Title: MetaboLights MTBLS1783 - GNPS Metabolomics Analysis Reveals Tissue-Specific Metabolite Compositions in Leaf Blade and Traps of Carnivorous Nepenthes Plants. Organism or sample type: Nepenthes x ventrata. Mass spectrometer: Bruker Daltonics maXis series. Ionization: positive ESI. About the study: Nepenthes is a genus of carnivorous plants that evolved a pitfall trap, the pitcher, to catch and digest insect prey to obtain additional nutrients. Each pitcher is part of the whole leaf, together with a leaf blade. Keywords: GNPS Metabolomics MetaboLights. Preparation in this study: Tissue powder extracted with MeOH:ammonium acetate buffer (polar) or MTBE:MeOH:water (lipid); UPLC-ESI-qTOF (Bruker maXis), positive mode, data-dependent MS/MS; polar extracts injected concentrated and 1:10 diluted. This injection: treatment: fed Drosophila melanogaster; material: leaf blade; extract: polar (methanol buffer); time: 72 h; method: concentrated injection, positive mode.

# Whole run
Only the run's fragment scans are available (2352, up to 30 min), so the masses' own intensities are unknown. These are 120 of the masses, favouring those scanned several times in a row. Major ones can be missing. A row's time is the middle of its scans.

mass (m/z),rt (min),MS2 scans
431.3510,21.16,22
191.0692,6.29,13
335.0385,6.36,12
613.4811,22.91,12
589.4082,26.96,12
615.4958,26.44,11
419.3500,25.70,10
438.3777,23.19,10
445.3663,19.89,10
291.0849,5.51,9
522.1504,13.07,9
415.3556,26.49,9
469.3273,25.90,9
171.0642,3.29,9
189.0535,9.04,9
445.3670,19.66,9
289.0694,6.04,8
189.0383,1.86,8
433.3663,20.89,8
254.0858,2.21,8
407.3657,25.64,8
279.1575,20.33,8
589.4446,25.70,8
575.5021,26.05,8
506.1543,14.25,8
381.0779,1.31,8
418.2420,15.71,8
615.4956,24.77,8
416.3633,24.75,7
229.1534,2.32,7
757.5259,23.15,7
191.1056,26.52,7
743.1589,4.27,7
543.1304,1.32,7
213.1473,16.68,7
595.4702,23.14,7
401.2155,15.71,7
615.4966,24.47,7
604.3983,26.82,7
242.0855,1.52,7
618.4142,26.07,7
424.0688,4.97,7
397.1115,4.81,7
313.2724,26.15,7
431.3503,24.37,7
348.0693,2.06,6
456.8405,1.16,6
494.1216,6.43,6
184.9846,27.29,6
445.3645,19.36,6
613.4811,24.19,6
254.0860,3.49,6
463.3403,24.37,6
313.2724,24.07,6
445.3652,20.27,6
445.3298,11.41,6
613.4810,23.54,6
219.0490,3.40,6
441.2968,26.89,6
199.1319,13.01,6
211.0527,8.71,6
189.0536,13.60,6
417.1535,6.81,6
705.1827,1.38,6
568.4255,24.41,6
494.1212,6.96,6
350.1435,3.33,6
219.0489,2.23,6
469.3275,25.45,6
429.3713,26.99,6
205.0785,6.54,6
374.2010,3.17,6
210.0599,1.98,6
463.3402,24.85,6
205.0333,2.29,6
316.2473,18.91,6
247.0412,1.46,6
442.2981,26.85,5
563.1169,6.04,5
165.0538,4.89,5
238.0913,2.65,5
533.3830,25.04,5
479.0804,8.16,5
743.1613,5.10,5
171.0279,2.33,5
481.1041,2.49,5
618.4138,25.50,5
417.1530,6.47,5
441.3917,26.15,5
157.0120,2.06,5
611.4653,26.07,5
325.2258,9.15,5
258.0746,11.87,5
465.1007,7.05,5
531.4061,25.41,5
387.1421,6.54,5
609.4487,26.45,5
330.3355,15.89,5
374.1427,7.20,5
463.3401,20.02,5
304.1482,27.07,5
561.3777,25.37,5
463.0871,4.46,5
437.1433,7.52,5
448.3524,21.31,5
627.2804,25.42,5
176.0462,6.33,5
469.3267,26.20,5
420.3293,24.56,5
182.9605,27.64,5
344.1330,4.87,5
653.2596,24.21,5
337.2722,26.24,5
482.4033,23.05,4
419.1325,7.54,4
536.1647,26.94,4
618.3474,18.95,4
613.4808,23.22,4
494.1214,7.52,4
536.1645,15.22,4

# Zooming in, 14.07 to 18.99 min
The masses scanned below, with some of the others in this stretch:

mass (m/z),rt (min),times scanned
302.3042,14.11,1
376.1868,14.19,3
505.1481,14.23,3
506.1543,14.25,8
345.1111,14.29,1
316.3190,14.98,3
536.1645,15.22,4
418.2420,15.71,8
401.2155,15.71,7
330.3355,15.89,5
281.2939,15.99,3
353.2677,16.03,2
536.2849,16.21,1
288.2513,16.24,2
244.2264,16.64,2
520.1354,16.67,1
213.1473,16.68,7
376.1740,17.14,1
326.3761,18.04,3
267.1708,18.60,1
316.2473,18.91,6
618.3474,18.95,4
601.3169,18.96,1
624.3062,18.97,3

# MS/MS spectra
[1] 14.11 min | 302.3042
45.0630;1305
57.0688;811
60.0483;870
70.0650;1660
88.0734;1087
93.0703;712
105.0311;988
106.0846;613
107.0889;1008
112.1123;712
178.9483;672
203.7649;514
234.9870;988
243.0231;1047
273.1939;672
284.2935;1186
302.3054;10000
C18H40NO2+; most likely C18H39NO2 as [M+H]+. No structure assigned.

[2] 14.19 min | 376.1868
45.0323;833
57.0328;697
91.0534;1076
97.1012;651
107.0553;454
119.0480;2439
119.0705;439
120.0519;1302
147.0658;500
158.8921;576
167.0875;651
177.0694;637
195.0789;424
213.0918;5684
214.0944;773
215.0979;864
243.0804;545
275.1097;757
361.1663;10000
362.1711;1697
Small ions: 97.1012 C7H13+, 91.0534 C7H7+, 57.0328 C3H5O+. No confident formula. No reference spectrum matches.

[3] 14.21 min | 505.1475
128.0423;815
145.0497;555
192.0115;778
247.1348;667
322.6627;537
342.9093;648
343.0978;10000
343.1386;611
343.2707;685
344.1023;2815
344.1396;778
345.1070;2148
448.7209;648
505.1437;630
Tentative formulas, best first: C25H27N2NaO6P+ 0.14. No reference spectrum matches.

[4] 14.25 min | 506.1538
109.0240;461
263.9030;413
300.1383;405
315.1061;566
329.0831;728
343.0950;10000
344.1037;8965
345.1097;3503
Precursor loses C6H10O5 to 344.1037. Tentative formulas, best first: C26H24N3O8+ 0.19. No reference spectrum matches.

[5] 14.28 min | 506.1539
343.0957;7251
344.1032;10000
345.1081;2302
Precursor loses C6H10O5 to 344.1032. Tentative formulas, best first: C26H24N3O8+ 0.20. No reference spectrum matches.

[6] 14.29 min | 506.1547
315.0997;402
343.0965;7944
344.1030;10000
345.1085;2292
Precursor loses C6H10O5 to 344.1030. Tentative formulas, best first: C21H29N3NaO8S+ 0.13. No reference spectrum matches.

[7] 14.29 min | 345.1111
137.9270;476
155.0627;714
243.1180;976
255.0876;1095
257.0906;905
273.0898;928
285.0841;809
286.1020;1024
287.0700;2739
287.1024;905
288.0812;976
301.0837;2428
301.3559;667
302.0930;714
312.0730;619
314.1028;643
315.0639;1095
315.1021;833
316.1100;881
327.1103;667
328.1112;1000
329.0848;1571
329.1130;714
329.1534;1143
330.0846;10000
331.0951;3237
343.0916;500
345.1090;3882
Best ion formula, uncertain: C22H17O4+. Some main peaks are unassigned, so the spectrum may be mixed.

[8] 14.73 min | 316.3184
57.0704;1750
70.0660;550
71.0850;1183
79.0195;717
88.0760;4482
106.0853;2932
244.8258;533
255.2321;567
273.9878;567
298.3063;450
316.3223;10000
Small ions: 88.0760 C4H10NO+, 71.0850 C5H11+, 57.0704 C4H9+. No confident formula. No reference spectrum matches.

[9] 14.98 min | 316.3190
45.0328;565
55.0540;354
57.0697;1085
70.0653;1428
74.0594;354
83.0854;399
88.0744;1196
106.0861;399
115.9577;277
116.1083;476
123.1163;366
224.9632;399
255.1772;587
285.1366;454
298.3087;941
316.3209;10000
C19H42NO2+; most likely C19H41NO2 as [M+H]+. No structure assigned. Confidence 0.92.
Fragment ions:
- 316.3209 = C19H42NO2+ precursor
- 298.3087 = C19H40NO+
- 123.1163 = C9H15+
- 106.0861 = C4H12NO2+
- 83.0854 = C6H11+
- 74.0594 = C3H8NO+
- 70.0653 = C4H8N+
- 57.0697 = C4H9+
- 55.0540 = C4H7+
- 45.0328 = C2H5O+
Possible structures (probability):
- 0.35 2-[2-hydroxyethyl(pentadecyl)amino]ethanol, CCCCCCCCCCCCCCCN(CCO)CCO as [M+H]+
- 0.06 FA 19:0, CCCCCCCCCCCCCCCCCCC(=O)O as [M+NH4]+
- 0.06 Methyl stearate, CCCCCCCCCCCCCCCCCC(=O)OC as [M+NH4]+
- 0.53 not listed

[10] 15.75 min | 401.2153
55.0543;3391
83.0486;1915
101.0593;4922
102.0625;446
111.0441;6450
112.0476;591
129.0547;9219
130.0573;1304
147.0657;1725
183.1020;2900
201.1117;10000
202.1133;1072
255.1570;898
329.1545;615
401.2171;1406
Ion formula C20H33O8+; adduct and structure open. Confidence 1.00.
Fragment ions:
- 401.2171 = C20H33O8+ precursor
- 201.1117 = C10H17O4+
- 183.1020 = C10H15O3+
- 147.0657 = C6H11O4+
- 129.0547 = C6H9O3+
- 111.0441 = C6H7O2+
- 101.0593 = C5H9O2+
- 83.0486 = C5H7O+
- 55.0543 = C4H7+

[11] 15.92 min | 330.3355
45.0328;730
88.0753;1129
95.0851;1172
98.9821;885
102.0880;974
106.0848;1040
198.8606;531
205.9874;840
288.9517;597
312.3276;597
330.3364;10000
Ion formula C20H44NO2+; adduct and structure open.

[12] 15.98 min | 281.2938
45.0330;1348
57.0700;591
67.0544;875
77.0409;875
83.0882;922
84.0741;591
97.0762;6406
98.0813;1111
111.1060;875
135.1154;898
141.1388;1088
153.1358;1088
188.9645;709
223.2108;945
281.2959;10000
Ion formula C18H37N2+; adduct and structure open. A better scan would help confirm this.

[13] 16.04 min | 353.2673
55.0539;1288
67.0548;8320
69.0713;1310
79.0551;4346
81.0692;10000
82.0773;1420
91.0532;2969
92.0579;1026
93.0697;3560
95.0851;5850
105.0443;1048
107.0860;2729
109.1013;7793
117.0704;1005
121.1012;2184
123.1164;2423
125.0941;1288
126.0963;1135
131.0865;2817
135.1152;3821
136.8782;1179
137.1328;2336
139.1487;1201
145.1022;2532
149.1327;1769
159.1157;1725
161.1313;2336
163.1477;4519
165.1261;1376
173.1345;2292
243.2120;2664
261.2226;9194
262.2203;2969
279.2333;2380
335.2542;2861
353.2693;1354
Ion formula C21H37O4+; adduct and structure open. A better scan would help confirm this. Confidence 0.98.
Fragment ions:
- 353.2693 = C21H37O4+ precursor
- 165.1261 = C11H17O+
- 163.1477 = C12H19+
- 161.1313 = C12H17+
- 159.1157 = C12H15+
- 149.1327 = C11H17+
- 139.1487 = C10H19+
- 137.1328 = C10H17+
- 123.1164 = C9H15+
- 121.1012 = C9H13+
- 117.0704 = C9H9+
- 109.1013 = C8H13+
- 107.0860 = C8H11+
- 95.0851 = C7H11+
- 93.0697 = C7H9+
- 91.0532 = C7H7+
- 81.0692 = C6H9+
- 67.0548 = C5H7+
- 55.0539 = C4H7+

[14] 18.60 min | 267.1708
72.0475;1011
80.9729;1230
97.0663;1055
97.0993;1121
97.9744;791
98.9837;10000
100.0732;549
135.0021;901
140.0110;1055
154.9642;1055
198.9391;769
C12H28O4P+; most likely C12H27O4P as [M+H]+. No structure assigned. Confidence 0.96.
Fragment ions:
- 98.9837 = H4O4P+
- 80.9729 = H2O3P+

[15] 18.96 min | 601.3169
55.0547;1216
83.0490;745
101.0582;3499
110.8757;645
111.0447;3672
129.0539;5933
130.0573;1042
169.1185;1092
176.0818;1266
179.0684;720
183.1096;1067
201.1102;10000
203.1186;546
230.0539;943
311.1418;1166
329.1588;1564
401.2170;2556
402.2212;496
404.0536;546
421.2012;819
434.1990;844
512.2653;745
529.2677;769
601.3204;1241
Best ion formula, uncertain: C30H49O12+. A better scan would help confirm this.

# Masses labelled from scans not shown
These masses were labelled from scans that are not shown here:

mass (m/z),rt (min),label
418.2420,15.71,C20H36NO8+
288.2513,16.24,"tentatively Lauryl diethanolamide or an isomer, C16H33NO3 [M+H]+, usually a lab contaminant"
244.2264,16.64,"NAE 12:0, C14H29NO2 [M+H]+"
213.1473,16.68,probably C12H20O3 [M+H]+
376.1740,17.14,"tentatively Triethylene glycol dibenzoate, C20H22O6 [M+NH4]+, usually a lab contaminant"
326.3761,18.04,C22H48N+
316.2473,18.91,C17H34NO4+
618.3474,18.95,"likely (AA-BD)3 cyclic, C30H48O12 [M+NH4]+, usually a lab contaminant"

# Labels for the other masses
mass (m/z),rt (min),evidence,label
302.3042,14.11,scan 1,probably C18H39NO2 [M+H]+
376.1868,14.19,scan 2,unassigned
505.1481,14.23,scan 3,unassigned
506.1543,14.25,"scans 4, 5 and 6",unassigned
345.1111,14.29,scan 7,tentatively C22H17O4+ (the spectrum may be mixed)
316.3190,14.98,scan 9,probably C19H41NO2 [M+H]+
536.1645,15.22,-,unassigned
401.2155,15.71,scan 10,C20H33O8+
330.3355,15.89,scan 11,probably C20H44NO2+
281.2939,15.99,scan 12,probably C18H37N2+
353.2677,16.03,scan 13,probably C21H37O4+
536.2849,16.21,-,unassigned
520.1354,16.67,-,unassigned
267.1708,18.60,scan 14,probably C12H27O4P [M+H]+
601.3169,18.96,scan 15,tentatively C30H49O12+
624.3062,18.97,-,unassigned